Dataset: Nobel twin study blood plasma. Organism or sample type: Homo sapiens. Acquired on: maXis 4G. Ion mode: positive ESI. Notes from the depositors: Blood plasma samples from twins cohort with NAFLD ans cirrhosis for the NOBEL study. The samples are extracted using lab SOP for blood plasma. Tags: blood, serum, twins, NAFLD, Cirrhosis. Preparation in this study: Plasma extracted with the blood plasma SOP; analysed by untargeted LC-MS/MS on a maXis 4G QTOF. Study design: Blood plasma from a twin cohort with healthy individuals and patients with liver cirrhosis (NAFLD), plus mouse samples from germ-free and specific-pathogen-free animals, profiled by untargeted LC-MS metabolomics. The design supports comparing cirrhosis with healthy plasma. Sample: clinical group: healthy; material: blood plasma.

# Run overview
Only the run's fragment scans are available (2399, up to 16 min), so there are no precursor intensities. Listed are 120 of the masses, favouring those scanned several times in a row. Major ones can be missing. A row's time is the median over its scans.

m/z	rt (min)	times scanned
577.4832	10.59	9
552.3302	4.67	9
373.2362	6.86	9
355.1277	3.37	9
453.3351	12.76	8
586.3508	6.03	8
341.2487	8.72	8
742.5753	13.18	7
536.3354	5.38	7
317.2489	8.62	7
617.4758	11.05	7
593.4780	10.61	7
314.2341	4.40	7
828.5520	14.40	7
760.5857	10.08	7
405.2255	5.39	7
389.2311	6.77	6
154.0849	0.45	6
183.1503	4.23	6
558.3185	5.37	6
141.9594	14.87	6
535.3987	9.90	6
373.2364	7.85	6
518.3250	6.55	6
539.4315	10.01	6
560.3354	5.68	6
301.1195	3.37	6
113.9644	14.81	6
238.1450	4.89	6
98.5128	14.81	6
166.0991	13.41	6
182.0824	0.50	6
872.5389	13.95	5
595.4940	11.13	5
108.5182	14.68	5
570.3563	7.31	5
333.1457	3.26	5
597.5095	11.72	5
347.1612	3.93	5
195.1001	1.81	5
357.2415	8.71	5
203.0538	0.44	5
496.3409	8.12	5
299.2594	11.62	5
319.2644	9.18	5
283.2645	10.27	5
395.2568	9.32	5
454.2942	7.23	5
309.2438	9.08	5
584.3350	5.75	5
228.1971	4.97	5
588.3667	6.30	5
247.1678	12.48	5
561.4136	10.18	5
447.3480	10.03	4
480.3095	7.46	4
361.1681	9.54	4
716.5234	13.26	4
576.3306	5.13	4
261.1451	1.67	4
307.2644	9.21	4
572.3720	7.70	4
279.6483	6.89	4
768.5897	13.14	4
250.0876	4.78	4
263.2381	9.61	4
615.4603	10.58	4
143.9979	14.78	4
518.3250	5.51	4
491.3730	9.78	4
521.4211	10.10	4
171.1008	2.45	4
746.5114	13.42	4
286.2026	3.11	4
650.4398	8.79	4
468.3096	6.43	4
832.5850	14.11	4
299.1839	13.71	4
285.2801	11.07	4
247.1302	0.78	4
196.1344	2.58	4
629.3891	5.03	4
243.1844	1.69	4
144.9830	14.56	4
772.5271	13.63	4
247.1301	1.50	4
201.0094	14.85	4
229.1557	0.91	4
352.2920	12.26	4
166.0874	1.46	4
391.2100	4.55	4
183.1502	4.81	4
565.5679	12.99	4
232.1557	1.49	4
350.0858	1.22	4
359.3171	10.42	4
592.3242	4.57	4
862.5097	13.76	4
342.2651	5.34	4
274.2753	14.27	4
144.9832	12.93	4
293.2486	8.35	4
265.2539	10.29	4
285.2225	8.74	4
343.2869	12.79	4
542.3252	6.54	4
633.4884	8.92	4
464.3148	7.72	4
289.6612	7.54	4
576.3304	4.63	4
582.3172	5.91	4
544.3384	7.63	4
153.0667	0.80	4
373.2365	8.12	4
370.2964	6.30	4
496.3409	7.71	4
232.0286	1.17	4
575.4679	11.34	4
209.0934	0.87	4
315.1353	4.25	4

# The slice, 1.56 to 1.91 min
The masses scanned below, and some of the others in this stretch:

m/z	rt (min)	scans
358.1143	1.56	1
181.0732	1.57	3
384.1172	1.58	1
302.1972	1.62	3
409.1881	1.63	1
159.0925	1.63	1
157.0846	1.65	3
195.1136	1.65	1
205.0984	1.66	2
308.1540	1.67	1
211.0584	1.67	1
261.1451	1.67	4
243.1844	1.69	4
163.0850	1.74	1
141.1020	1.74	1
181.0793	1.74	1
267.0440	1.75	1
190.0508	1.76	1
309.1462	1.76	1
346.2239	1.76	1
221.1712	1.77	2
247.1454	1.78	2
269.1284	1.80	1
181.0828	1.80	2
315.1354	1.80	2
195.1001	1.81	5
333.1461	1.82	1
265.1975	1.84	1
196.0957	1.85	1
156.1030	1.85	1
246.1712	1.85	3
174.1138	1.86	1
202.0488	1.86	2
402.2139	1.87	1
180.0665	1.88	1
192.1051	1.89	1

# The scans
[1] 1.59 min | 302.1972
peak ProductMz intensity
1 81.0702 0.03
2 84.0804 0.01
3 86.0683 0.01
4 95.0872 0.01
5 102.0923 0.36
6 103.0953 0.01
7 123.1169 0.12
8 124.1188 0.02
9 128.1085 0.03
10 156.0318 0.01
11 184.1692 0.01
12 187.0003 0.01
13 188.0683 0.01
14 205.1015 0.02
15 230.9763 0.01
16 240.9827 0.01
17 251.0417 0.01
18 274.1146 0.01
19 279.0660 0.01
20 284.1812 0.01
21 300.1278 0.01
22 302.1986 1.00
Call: Tentatively CC1(C)CC(OC(=O)CCC(=O)O)CC(C)(C)N1CCO or a related isomer (C15H27NO5, [M+H]+).
Peak formulas, by exact mass: 128.1085: C7H14NO+; 123.1169: C9H15+; 102.0923: C5H12NO+; 81.0702: C6H9+
Ranked candidates for C15H27NO5 [M+H]+: 0.43 CC1(C)CC(OC(=O)CCC(=O)O)CC(C)(C)N1CCO; 0.05 CC1(C)CC(O)CC(C)(C)N1CCOC(=O)CCC(=O)O; 0.04 CCON1C(C)(C)CC(OC(=O)CCC(=O)O)CC1(C)C; 0.03 CC(O)N1C(C)(C)CC(OC(=O)CCC(=O)O)CC1(C)C; 0.45 something else

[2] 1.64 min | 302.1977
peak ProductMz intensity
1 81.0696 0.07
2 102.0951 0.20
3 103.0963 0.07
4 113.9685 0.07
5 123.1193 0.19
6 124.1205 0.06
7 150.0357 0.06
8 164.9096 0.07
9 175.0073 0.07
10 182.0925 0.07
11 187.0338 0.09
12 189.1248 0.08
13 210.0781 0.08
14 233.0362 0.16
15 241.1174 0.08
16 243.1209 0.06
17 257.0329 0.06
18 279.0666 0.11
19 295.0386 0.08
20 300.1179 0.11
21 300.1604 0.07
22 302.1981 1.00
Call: Composition C15H28NO5+; not identified further. This scan alone may not settle the call.

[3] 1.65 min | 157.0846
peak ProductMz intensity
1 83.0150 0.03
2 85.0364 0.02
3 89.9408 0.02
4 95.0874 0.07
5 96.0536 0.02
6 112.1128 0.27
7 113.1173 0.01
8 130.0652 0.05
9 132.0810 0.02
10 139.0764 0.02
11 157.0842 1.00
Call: No confident match or formula.

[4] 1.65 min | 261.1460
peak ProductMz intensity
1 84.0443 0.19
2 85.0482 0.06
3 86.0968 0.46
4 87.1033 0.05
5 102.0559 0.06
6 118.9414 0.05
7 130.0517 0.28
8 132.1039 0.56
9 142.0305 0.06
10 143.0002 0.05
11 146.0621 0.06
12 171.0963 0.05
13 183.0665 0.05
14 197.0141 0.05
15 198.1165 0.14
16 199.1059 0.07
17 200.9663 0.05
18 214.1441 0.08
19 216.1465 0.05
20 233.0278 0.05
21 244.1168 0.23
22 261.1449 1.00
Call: Composition C11H21N2O5+; not identified further.

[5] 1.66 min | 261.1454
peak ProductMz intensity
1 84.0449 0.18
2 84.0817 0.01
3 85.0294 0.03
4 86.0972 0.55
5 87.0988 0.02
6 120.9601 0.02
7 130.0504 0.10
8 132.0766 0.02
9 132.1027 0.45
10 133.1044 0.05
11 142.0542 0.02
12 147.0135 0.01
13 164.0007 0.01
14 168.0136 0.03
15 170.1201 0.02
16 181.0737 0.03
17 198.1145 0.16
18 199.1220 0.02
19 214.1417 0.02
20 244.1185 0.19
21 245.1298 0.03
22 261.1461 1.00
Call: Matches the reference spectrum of gamma-Glutamylleucine. Formula C11H20N2O5, ion [M+H]+, structure CC(C)CC(N=C(O)CCC(N)C(=O)O)C(=O)O. Stereochemistry is not determined. Class: Organic acids and derivatives > Carboxylic acids and derivatives.
Peak formulas, by exact mass: 261.1461: precursor; 244.1185: C11H18NO5+ (loss of NH3); 198.1145: C10H16NO3+ (loss of CH5NO2); 132.1027: C6H14NO2+; 130.0504: C5H8NO3+; 86.0972: C5H12N+; 84.0449: C4H6NO+

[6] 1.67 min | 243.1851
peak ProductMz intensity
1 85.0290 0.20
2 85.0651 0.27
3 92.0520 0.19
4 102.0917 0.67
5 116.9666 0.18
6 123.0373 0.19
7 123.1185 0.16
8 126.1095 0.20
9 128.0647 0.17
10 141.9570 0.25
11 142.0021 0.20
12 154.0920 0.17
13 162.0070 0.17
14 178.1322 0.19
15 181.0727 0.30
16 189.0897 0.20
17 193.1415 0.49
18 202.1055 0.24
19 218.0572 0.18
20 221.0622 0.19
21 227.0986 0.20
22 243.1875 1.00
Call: Low-mass fragments fit 123.1185 C9H15+.

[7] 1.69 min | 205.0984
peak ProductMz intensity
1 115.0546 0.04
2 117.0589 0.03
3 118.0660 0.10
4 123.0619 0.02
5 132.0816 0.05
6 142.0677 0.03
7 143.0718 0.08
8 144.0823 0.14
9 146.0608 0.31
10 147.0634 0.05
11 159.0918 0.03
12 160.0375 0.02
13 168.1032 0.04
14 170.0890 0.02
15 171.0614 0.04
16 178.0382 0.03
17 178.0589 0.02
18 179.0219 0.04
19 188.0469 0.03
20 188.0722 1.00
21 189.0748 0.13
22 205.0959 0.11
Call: Tentative: Tryptophan (C11H12N2O2, [M+H]+), c1ccc2[nH]cc(CC(N)C(=O)O)c2c1, or a close isomer. Could also be O=C(O)CNCc1c[nH]c2ccccc12. Compound class: Indoles and derivatives.
Peak formulas, by exact mass: 205.0959: precursor; 188.0722: C11H10NO2+ (loss of NH3); 159.0918: C10H11N2+ (loss of CH2O2); 146.0608: C9H8NO+ (loss of C2H5NO); 144.0823: C10H10N+ (loss of CH3NO2); 132.0816: C9H10N+ (loss of C2H3NO2); 118.0660: C8H8N+ (loss of C3H5NO2); 115.0546: C9H7+ (loss of C2H6N2O2)

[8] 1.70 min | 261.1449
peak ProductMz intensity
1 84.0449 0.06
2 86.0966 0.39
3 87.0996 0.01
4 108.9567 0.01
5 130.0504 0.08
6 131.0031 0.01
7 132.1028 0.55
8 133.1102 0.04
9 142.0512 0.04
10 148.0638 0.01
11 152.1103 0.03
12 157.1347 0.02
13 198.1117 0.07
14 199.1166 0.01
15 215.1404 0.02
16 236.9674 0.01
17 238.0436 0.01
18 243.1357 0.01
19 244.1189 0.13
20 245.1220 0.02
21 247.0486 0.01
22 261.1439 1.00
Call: C11H20N2O5, seen as [M+H]+. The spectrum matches gamma-Glutamylleucine, CC(C)CC(N=C(O)CCC(N)C(=O)O)C(=O)O (MSI level 2). Regioisomers cannot be ruled out by MS2. (Organic acids and derivatives / Carboxylic acids and derivatives).
Peak formulas, by exact mass: 261.1439: precursor; 244.1189: C11H18NO5+ (loss of NH3); 243.1357: C11H19N2O4+ (loss of H2O); 142.0512: C6H8NO3+; 132.1028: C6H14NO2+; 130.0504: C5H8NO3+; 86.0966: C5H12N+; 84.0449: C4H6NO+

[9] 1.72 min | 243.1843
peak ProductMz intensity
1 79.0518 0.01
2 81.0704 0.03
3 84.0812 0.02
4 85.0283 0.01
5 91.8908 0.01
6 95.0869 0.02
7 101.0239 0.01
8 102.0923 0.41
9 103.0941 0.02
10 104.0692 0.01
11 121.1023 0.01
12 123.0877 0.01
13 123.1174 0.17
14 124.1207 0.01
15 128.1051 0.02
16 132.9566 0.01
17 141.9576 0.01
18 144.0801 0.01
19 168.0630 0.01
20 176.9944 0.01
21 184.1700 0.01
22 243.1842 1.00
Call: Low-mass fragments fit 123.1174 C9H15+, 84.0812 C5H10N+, 81.0704 C6H9+.

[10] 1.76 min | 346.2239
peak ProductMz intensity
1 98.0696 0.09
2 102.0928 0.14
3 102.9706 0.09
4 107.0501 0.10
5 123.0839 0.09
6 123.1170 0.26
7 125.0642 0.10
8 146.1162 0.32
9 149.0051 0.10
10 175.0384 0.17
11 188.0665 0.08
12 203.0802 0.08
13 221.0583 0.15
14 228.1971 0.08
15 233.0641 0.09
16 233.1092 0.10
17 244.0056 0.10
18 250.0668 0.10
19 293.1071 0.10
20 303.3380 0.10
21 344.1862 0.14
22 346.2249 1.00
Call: Low-mass fragments fit 123.1170 C9H15+, 102.0928 C5H12NO+.

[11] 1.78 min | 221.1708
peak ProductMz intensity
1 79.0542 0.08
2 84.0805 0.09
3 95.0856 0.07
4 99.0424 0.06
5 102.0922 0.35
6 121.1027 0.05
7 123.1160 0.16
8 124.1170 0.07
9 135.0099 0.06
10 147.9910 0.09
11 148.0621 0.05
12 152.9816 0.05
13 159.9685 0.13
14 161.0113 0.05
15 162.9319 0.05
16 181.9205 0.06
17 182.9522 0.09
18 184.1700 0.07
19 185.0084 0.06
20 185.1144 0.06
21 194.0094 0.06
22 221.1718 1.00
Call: Not annotated.

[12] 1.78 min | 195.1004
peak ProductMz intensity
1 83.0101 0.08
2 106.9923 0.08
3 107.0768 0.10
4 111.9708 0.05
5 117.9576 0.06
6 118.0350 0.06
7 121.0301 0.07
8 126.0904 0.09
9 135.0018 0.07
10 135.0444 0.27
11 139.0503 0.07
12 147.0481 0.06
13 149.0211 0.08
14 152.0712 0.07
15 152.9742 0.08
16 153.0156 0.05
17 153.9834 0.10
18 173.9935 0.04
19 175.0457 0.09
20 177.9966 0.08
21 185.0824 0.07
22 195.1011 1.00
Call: Ion formula probably C9H16NaO3+. This scan alone may not settle the call.

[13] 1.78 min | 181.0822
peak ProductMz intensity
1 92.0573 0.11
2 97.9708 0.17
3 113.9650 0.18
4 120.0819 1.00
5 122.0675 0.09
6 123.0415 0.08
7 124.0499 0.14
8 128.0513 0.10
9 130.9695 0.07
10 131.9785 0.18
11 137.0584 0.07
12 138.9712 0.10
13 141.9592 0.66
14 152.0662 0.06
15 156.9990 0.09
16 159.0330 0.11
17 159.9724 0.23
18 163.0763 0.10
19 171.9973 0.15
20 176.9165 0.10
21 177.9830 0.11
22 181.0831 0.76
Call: Low-mass fragments fit 120.0819 C8H10N+. Often a marker: 120.0819 (phenylalanine immonium); isomers are possible.

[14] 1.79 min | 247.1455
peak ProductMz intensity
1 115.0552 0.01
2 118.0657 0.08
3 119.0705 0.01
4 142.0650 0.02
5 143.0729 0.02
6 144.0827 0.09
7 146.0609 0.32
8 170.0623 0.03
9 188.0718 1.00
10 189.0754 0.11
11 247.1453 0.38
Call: Composition C14H19N2O2+; not identified further. Likely class: Carboxylic acids and derivatives.
Peak formulas, by exact mass: 247.1453: precursor; 188.0718: C11H10NO2+ (loss of C3H9N); 146.0609: C9H8NO+; 144.0827: C10H10N+; 118.0657: C8H8N+

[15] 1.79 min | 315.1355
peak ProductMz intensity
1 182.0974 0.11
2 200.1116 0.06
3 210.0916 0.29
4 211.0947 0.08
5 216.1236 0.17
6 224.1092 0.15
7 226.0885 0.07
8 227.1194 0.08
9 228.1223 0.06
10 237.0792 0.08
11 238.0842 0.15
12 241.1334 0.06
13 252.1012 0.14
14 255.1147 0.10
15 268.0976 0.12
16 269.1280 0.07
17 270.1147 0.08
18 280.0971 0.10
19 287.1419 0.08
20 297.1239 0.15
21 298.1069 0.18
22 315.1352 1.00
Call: Likely formula C17H18N2O4 ([M+H]+, ion C17H19N2O4+). This scan alone may not settle the call.
Peak formulas, by exact mass: 315.1352: precursor; 298.1069: C17H16NO4+ (loss of NH3); 297.1239: C17H17N2O3+ (loss of H2O); 287.1419: C16H19N2O3+ (loss of CO); 280.0971: C17H14NO3+ (loss of H2O + NH3); 270.1147: C16H16NO3+ (loss of CH3NO); 269.1280: C16H17N2O2+ (loss of CH2O2); 268.0976: C16H14NO3+ (loss of CH5NO); 255.1147: C15H15N2O2+ (loss of C2H4O2); 241.1334: C15H17N2O+ (loss of C2H2O3); 237.0792: C15H11NO2+•; 227.1194: C14H15N2O+ (loss of C3H4O3); 226.0885: C14H12NO2+ (loss of C3H7NO2); 224.1092: C15H14NO+ (loss of C2H5NO3); 210.0916: C14H12NO+; 182.0974: C13H12N+
Ranked candidates for C17H18N2O4 [M+H]+: 0.07 C=CC1=C(C)C(=O)NC1=Cc1[nH]c(C=O)c(CCC(=O)O)c1C; 0.05 C=CC1=C(C)C(=Cc2[nH]c(C=O)c(CCC(=O)O)c2C)NC1=O; 0.88 something else

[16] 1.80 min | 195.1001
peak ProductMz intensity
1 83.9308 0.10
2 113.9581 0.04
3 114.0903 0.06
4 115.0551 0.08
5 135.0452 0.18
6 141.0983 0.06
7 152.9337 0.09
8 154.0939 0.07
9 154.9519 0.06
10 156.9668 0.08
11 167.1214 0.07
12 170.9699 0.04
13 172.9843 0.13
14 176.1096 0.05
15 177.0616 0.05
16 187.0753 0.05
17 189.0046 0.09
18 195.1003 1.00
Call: Ion formula probably C9H16NaO3+. This scan alone may not settle the call.

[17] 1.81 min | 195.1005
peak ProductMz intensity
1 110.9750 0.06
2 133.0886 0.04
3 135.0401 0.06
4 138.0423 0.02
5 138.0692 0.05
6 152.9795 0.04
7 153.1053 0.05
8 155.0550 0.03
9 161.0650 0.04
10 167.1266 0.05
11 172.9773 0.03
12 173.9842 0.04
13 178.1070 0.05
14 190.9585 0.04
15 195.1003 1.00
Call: Ion formula probably C9H16NaO3+. This scan alone may not settle the call.

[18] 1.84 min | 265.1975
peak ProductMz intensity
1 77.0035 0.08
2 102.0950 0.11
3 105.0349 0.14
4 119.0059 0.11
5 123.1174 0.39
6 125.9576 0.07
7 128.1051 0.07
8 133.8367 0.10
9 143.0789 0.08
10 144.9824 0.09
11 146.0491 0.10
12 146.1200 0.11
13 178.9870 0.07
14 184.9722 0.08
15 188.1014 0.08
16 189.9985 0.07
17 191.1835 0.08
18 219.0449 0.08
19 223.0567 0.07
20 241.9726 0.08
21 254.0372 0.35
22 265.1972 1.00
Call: Low-mass fragments fit 123.1174 C9H15+.

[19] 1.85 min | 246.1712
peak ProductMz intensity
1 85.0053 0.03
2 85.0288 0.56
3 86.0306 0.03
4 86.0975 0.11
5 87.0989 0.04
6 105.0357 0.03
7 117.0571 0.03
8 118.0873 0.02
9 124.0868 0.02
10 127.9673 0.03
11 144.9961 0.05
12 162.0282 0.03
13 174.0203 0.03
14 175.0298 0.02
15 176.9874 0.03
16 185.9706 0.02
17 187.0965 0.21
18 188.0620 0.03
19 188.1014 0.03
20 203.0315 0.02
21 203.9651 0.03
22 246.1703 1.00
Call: Composition C12H24NO4+; not identified further.
Peak formulas, by exact mass: 246.1703: precursor; 187.0965: C9H15O4+ (loss of C3H9N); 118.0873: C5H12NO2+; 86.0975: C5H12N+; 85.0288: C4H5O2+

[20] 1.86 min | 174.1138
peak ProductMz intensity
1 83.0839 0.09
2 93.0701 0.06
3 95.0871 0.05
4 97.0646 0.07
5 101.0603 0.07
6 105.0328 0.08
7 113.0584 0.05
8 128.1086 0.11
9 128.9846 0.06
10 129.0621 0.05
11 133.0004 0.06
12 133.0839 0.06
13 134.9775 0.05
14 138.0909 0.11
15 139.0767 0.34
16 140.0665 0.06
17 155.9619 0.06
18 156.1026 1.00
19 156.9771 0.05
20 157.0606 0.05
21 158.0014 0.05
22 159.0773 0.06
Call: Tentatively swainsonine, OC1CN2CCCC(O)C2C1O (C8H15NO3, [M+H]+).
Peak formulas, by exact mass: 156.1026: C8H14NO2+ (loss of H2O); 139.0767: C8H11O2+ (loss of H2O + NH3); 128.1086: C7H14NO+ (loss of CH2O2); 101.0603: C5H9O2+ (loss of C3H7NO); 97.0646: C6H9O+ (loss of C2H7NO2); 95.0871: C7H11+ (loss of CH5NO3); 93.0701: C7H9+
Ranked candidates for C8H15NO3 [M+H]+: 0.58 swainsonine, OC1CN2CCCC(O)C2C1O; 0.42 something else

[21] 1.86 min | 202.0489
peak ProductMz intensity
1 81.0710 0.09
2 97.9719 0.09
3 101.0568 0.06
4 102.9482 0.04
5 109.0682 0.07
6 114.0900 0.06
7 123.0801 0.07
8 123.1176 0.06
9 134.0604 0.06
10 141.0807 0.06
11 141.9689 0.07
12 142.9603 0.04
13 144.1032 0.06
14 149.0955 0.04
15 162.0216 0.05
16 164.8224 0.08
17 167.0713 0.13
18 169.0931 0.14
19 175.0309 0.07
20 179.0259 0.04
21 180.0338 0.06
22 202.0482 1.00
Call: Ion formula probably C9H9NNaO3+. This ion alone may not settle the call.

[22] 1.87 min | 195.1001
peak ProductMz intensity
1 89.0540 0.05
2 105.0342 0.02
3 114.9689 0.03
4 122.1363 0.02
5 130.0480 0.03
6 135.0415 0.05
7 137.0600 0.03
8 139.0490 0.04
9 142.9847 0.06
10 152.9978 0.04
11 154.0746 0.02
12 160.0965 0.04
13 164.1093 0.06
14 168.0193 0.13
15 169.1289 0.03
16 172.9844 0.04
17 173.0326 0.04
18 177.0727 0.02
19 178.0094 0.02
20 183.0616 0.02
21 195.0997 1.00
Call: Ion formula probably C9H16NaO3+. This scan alone may not settle the call.

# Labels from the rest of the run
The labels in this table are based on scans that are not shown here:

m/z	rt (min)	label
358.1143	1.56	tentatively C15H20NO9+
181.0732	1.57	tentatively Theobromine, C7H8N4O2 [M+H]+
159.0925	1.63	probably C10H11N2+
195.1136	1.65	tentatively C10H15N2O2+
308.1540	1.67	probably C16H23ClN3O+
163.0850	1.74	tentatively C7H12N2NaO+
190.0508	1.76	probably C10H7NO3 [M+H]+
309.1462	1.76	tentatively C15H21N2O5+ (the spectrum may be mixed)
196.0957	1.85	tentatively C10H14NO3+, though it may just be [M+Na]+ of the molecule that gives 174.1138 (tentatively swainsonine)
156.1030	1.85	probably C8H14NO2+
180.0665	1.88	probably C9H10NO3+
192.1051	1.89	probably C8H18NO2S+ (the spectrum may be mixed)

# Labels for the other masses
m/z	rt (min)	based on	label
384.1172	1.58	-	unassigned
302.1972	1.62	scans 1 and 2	tentatively CC1(C)CC(OC(=O)CCC(=O)O)CC(C)(C)N1CCO or an isomer, C15H27NO5 [M+H]+, usually a lab contaminant
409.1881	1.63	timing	probably [2M+H]+ of the molecule that gives 205.0984 (tentatively Tryptophan or an isomer)
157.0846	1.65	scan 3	unassigned
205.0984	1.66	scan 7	tentatively Tryptophan or an isomer, C11H12N2O2 [M+H]+
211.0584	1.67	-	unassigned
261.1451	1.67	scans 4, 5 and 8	putatively gamma-Glutamylleucine or an isomer, C11H20N2O5 [M+H]+
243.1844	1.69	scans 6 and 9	unassigned
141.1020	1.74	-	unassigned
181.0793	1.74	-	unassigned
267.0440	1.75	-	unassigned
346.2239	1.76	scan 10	unassigned
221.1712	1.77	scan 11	unassigned
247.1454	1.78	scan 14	C14H19N2O2+
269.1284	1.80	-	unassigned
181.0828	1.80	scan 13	unassigned
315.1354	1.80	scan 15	probably C17H18N2O4 [M+H]+
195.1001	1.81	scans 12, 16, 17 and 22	tentatively C9H16NaO3+
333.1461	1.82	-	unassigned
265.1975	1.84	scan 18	unassigned
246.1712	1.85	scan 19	C12H24NO4+
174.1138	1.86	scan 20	tentatively swainsonine, C8H15NO3 [M+H]+
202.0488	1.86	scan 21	tentatively C9H9NNaO3+
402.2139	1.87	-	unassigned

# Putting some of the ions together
- At 1.66 min, 2 masses probably come from one molecule, tentatively Tryptophan or an isomer (C11H12N2O2): 205.0984 [M+H]+ and 409.1881 [2M+H]+.